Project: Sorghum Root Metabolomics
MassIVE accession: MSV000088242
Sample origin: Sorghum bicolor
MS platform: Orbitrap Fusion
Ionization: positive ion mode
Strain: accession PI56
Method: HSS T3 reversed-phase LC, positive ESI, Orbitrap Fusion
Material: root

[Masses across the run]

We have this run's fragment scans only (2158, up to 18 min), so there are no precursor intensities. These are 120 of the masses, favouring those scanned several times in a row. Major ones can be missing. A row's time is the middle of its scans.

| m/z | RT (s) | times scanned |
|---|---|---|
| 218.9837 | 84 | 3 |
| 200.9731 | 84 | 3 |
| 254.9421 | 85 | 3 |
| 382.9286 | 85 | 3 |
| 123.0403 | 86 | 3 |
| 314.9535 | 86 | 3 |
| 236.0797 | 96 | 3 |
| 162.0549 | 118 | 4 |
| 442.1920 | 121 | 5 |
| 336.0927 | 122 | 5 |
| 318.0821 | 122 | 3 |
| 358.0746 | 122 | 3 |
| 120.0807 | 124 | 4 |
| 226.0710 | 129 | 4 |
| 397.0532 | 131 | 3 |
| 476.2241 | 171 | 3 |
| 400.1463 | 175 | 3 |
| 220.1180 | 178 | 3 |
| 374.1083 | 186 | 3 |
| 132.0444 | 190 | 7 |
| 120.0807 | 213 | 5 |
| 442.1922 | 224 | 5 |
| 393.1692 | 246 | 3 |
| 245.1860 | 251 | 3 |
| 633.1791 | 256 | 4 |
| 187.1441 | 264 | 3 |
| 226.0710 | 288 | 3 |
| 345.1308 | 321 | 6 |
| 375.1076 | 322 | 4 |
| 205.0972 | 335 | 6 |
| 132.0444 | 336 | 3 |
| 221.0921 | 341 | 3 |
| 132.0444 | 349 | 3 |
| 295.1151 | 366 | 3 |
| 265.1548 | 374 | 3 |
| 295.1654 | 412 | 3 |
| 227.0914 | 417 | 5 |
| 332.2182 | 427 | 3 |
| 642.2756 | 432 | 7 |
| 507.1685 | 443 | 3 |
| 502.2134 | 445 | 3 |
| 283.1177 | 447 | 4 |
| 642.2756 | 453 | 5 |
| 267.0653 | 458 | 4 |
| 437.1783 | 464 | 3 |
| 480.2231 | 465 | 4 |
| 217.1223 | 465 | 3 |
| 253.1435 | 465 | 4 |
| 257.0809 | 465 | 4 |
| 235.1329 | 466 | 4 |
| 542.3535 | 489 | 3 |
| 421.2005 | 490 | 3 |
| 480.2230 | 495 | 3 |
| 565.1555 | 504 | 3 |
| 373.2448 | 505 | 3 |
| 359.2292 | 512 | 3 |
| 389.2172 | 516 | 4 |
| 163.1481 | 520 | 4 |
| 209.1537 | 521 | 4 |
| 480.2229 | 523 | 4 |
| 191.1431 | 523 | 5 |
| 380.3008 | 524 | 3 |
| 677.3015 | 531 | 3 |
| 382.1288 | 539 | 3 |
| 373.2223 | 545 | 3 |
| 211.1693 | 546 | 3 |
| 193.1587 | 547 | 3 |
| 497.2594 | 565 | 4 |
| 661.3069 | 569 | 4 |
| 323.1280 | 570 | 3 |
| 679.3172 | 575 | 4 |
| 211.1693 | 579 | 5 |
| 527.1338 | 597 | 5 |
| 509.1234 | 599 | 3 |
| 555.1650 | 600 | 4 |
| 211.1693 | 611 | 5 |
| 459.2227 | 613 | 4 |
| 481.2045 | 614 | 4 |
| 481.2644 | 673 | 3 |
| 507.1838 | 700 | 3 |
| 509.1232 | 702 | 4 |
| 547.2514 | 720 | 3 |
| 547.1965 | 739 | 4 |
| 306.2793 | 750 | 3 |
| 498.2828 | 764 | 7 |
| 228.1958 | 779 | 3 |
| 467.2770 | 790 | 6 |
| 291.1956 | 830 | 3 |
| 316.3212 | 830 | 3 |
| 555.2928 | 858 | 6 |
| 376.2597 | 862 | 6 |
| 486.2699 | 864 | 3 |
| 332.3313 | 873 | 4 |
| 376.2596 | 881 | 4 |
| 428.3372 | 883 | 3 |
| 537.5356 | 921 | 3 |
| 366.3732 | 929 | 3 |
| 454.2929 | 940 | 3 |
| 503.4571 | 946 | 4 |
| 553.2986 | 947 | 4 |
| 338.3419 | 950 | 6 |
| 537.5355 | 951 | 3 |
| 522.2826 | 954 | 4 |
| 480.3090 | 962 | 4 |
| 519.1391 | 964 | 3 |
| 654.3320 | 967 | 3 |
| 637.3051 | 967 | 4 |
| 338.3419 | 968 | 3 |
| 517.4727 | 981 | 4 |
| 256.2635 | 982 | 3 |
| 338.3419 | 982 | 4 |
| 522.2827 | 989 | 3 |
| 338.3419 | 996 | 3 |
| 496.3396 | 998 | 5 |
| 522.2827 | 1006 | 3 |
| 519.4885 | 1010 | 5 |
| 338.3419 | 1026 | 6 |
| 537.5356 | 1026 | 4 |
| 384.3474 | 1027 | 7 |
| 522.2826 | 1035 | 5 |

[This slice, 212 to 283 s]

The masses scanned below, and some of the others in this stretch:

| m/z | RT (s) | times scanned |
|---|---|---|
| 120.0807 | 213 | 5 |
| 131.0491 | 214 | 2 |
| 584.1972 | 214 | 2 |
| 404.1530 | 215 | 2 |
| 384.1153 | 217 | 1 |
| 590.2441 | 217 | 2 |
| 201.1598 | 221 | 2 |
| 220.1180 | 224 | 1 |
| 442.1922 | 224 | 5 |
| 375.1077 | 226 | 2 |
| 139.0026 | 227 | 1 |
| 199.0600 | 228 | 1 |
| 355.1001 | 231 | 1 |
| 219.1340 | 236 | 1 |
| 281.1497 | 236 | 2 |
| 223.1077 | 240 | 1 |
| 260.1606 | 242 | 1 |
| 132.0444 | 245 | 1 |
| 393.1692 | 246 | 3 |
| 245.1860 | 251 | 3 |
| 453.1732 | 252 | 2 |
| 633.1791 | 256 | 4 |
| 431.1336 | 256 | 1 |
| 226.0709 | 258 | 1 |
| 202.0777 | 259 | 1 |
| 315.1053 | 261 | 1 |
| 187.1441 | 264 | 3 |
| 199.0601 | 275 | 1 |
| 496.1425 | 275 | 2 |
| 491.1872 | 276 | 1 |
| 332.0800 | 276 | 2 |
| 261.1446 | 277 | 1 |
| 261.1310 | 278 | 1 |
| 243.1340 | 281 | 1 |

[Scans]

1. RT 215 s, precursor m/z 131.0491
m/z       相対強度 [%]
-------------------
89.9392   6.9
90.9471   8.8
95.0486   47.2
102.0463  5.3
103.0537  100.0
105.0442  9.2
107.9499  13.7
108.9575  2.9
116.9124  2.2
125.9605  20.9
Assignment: Composition C9H7O+; not identified further.
Peaks: 103.0537 C8H7+ loss of CO

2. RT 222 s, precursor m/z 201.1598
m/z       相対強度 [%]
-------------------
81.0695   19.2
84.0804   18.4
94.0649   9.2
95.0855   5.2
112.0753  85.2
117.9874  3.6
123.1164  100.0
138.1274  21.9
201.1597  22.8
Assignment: Composition C10H21N2O2+; not identified further.
Peaks: 201.1597 C10H21N2O2+ (precursor); 138.1274 C9H16N+ loss of CH5NO2; 123.1164 C9H15+ loss of CH6N2O2; 112.0753 C6H10NO+ loss of C4H11NO; 95.0855 C7H11+ loss of C3H10N2O2; 94.0649 C6H8N+; 84.0804 C5H10N+ loss of C5H11NO2; 81.0695 C6H9+ loss of C4H12N2O2

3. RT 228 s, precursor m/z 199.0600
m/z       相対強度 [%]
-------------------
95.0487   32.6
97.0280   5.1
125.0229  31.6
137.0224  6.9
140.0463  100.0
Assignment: Likely Syringic acid, COc1cc(C(=O)O)cc(OC)c1O (C9H10O5, [M+H]+). Class: Benzene and substituted derivatives.
Ranked candidates for C9H10O5 [M+H]+: Syringic acid, COc1cc(C(=O)O)cc(OC)c1O: 0.75; not listed: 0.25
Peaks: 140.0463 C7H8O3+•; 137.0224 C7H5O3+ loss of C2H6O2; 125.0229 C6H5O3+ loss of C3H6O2; 97.0280 C5H5O2+ loss of C4H6O3; 95.0487 C6H7O+ loss of C3H4O4

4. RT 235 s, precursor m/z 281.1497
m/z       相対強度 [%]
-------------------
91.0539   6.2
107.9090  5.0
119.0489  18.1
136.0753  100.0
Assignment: Tyrosyl-Valine, CC(C)C(NC(=O)C(N)Cc1ccc(O)cc1)C(=O)O or a close isomer (C14H20N2O4, [M+H]+). Class: Carboxylic acids and derivatives.
Peaks: 136.0753 C8H10NO+ loss of C6H11NO3; 119.0489 C8H7O+ loss of C6H14N2O3; 91.0539 C7H7+ loss of C7H14N2O4

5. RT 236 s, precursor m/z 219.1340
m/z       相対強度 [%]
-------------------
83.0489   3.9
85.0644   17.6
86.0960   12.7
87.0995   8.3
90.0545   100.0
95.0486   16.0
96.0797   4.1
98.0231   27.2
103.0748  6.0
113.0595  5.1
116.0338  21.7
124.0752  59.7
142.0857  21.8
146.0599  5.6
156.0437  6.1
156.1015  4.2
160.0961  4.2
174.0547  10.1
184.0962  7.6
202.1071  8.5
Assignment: Composition C9H19N2O4+; not identified further. Class: Carboxylic acids and derivatives.
Peaks: 202.1071 C9H16NO4+ loss of NH3; 184.0962 C9H14NO3+ loss of H2O + NH3; 160.0961 C7H14NO3+ loss of C2H5NO; 156.1015 C8H14NO2+ loss of CH5NO2; 142.0857 C7H12NO2+ loss of C2H7NO2; 124.0752 C7H10NO+; 116.0338 C4H6NO3+ loss of C5H13NO; 113.0595 C6H9O2+ loss of C3H10N2O2; 103.0748 C5H11O2+ loss of C4H8N2O2; 98.0231 C4H4NO2+; 96.0797 C6H10N+ loss of C3H9NO4; 95.0486 C6H7O+; 90.0545 C3H8NO2+ loss of C6H11NO2; 86.0960 C5H12N+ loss of C4H7NO4; 85.0644 C5H9O+ loss of C4H10N2O3

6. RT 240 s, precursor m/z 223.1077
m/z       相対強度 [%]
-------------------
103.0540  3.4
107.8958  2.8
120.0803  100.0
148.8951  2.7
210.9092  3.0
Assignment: C11H15N2O3+; most likely C11H14N2O3 as [M+H]+. No structure assigned. Class: Carboxylic acids and derivatives.
Ranked candidates for C11H14N2O3 [M+H]+: Glycyl-phenylalanine, NCC(=O)NC(Cc1ccccc1)C(=O)O: 0.41; not listed: 0.59
Peaks: 120.0803 C8H10N+ loss of C3H5NO3

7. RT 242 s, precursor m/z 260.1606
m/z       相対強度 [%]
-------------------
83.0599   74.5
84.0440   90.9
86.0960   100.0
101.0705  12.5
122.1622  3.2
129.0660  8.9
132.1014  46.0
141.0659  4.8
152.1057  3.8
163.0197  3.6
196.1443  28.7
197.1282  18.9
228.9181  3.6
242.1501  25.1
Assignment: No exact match. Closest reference: gamma-Glutamylleucine, CC(C)CC(NC(=O)CCC(N)C(=O)O)C(=O)O ([M+H]+ 261.1445), shifted by -0.9840 (+HN -O). 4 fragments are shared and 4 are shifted. So [M+H]+ of C11H21N3O4. The link is tentative.
Peaks: 197.1282 C10H17N2O2+ loss of CH5NO2; 196.1443 C10H18N3O+ loss of CH2O2 + H2O; 152.1057 C9H14NO+ loss of C2H8N2O3; 141.0659 C6H9N2O2+ loss of C5H13NO2; 132.1014 C6H14NO2+ loss of C5H8N2O2; 129.0660 C5H9N2O2+ loss of C6H13NO2; 86.0960 C5H12N+ loss of C6H10N2O4; 84.0440 C4H6NO+ loss of C7H16N2O3; 83.0599 C4H7N2+ loss of C7H15NO4

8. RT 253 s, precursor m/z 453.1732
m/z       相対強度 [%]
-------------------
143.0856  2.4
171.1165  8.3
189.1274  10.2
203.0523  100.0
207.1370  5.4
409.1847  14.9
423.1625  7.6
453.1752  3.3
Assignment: C20H30NaO10+; most likely C20H30O10 as [M+Na]+. No structure assigned.
Peaks: 453.1752 C20H30NaO10+ (precursor); 207.1370 C13H19O2+; 203.0523 C6H12NaO6+; 189.1274 C13H17O+; 171.1165 C13H15+

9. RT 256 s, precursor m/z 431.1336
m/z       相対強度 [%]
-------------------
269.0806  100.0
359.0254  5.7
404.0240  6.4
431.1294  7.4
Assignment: Best ion formula, uncertain: C22H23O9+.
Peaks: 431.1294 C22H23O9+ (precursor); 269.0806 C16H13O4+ loss of C6H10O5

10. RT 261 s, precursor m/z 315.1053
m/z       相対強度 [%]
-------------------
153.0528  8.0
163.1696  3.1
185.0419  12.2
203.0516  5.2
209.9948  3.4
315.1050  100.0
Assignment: C12H20NaO8+; most likely C12H20O8 as [M+Na]+. No structure assigned.
Ranked candidates for C12H20O8 [M+Na]+: CC1(C)COC(=O)C1OC1OC(CO)C(O)C(O)C1O: 0.08; CC(=O)CCCC(=O)OC1OC(CO)C(O)C(O)C1O (in silico): 0.05; C=C(CCC(=O)O)COC1OC(CO)C(O)C(O)C1O: 0.05; not listed: 0.82
Peaks: 315.1050 C12H20NaO8+ (precursor); 203.0516 C6H12NaO6+ loss of C6H8O2; 185.0419 C6H10NaO5+ loss of C6H10O3

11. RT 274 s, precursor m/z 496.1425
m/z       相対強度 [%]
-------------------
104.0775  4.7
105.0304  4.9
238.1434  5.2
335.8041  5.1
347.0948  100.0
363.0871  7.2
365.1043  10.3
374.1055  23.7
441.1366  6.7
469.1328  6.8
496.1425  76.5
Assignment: Composition C20H27NNaO12+; not identified further.

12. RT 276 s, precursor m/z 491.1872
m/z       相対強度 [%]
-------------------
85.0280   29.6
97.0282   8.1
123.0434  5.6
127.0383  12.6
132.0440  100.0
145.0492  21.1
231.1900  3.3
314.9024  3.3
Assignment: Composition C20H31N2O12+; not identified further.
Peaks: 145.0492 C6H9O4+; 132.0440 C8H6NO+; 127.0383 C6H7O3+; 123.0434 C7H7O2+; 97.0282 C5H5O2+; 85.0280 C4H5O2+

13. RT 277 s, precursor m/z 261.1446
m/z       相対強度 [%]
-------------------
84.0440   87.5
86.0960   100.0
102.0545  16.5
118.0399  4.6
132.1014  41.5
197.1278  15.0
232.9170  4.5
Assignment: C11H21N2O5+; most likely C11H20N2O5 as [M+H]+. No structure assigned. Class: Carboxylic acids and derivatives.
Ranked candidates for C11H20N2O5 [M+H]+: Glu-Leu, CC(C)CC(NC(=O)C(N)CCC(=O)O)C(=O)O: 0.50; glutamylisoleucine, CCC(C)C(NC(=O)C(N)CCC(=O)O)C(=O)O: 0.04; not listed: 0.46
Peaks: 197.1278 C10H17N2O2+ loss of CH2O2 + H2O; 132.1014 C6H14NO2+ loss of C5H7NO3; 102.0545 C4H8NO2+ loss of C7H13NO3; 86.0960 C5H12N+ loss of C6H9NO5; 84.0440 C4H6NO+ loss of C7H15NO4

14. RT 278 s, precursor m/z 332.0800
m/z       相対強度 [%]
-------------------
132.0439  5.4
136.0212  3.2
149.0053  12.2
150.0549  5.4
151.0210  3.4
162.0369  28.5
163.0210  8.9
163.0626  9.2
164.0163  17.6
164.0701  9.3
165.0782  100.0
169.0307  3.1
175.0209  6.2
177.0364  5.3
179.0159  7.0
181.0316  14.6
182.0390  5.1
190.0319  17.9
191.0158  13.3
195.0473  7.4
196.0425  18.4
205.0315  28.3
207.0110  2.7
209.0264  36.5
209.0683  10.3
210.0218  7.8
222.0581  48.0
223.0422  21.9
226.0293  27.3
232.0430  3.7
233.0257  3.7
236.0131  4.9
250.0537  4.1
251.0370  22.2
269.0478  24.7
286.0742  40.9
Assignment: C13H18NO7S+; most likely C13H17NO7S as [M+H]+. No structure assigned. Class: Carboxylic acids and derivatives.
Ranked candidates for C13H17NO7S [M+H]+: COc1cc(CC(N)C(=O)O)cc(SCC(O)C(=O)O)c1O (in silico): 0.12; COc1c(O)cc(CC(N)C(=O)O)cc1SCC(O)C(=O)O (in silico): 0.06; not listed: 0.82
Peaks: 286.0742 C12H16NO5S+ loss of CH2O2; 251.0370 C12H11O4S+; 226.0293 C10H10O4S+•; 223.0422 C11H11O3S+ loss of C2H7NO4; 222.0581 C11H12NO2S+ loss of C2H6O5; 210.0218 C9H8NO3S+ loss of C4H10O4; 209.0683 C10H11NO4+•; 209.0264 C10H9O3S+ loss of C3H9NO4; 205.0315 C11H9O2S+; 196.0425 C9H10NO2S+ loss of C4H8O5; 195.0473 C10H11O2S+ loss of C3H7NO5; 191.0158 C10H7O2S+; 190.0319 C10H8NOS+; 181.0316 C9H9O2S+ loss of C4H9NO5; 179.0159 C9H7O2S+ loss of C4H11NO5; 177.0364 C10H9OS+ loss of C3H9NO6; 175.0209 C10H7OS+; 165.0782 C9H11NO2+•; 164.0701 C9H10NO2+ loss of C4H8O5S; 164.0163 C8H6NOS+ loss of C5H12O6; 163.0210 C9H7OS+ loss of C4H11NO6; 162.0369 C9H8NS+ loss of C4H10O7; 150.0549 C8H8NO2+ loss of C5H10O5S; 149.0053 C8H5OS+ loss of C5H13NO6; 132.0439 C8H6NO+

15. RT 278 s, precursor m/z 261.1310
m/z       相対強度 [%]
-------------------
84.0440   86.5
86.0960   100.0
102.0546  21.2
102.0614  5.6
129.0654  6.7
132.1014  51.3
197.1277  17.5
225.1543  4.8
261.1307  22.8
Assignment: Fragments with one fitting formula: 132.1014 C6H14NO2+, 129.0654 C5H9N2O2+, 102.0546 C4H8NO2+, 86.0960 C5H12N+, 84.0440 C4H6NO+. Possible markers: 86.0960 (leucine or isoleucine immonium), 84.0440 (glutamate or glutamine fragment). No formula scored well. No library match.

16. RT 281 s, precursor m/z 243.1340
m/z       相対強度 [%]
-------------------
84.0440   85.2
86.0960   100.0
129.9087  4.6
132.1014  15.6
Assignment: Elutes with scan 13, and the two masses fit one molecule, C11H20N2O5, as [M+H]+ there and [M+H-H2O]+ here. The ion is then C11H19N2O4+.
Peaks: 132.1014 C6H14NO2+ loss of C5H5NO2; 86.0960 C5H12N+ loss of C6H7NO4; 84.0440 C4H6NO+ loss of C7H13NO3

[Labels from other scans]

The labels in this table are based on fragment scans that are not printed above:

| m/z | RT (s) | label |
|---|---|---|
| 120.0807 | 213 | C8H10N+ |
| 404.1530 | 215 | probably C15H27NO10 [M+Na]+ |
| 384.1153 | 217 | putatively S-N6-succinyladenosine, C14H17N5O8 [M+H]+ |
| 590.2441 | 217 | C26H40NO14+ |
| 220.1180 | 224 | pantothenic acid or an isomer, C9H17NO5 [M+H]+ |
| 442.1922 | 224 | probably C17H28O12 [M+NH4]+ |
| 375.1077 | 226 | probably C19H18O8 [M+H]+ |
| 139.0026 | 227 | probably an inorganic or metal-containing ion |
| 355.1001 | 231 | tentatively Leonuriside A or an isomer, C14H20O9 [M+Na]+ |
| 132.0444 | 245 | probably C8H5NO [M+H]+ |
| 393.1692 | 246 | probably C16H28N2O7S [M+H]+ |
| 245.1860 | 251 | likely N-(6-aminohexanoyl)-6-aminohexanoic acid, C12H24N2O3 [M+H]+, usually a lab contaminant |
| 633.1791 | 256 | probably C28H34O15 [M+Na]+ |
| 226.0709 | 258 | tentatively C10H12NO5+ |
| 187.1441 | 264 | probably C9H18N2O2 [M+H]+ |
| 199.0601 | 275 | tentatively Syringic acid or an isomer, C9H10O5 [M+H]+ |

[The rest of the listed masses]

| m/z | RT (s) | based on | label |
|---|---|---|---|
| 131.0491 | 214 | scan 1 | C9H7O+ |
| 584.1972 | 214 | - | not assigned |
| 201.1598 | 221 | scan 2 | C10H21N2O2+ |
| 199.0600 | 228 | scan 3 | likely Syringic acid, C9H10O5 [M+H]+ |
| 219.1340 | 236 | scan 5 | C9H19N2O4+ |
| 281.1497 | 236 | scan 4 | Tyrosyl-Valine or an isomer, C14H20N2O4 [M+H]+ |
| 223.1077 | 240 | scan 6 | probably C11H14N2O3 [M+H]+ |
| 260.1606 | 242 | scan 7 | probably C11H21N3O4 [M+H]+ |
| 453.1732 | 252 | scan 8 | probably C20H30O10 [M+Na]+ |
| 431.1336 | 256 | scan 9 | tentatively C22H23O9+ |
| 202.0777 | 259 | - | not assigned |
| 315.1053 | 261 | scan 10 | probably C12H20O8 [M+Na]+ |
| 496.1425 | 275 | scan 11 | probably C20H27NNaO12+ |
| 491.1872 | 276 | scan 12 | C20H31N2O12+ |
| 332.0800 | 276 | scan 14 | probably C13H17NO7S [M+H]+ |
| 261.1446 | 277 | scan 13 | probably C11H20N2O5 [M+H]+ |
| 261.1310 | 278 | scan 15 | not assigned |
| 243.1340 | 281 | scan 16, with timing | probably [M+H-H2O]+ of the molecule that gives 261.1446 (C11H20N2O5) |

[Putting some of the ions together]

- At 277 s, 2 masses probably come from one molecule, C11H20N2O5: 261.1446 [M+H]+ and 243.1340 [M+H-H2O]+.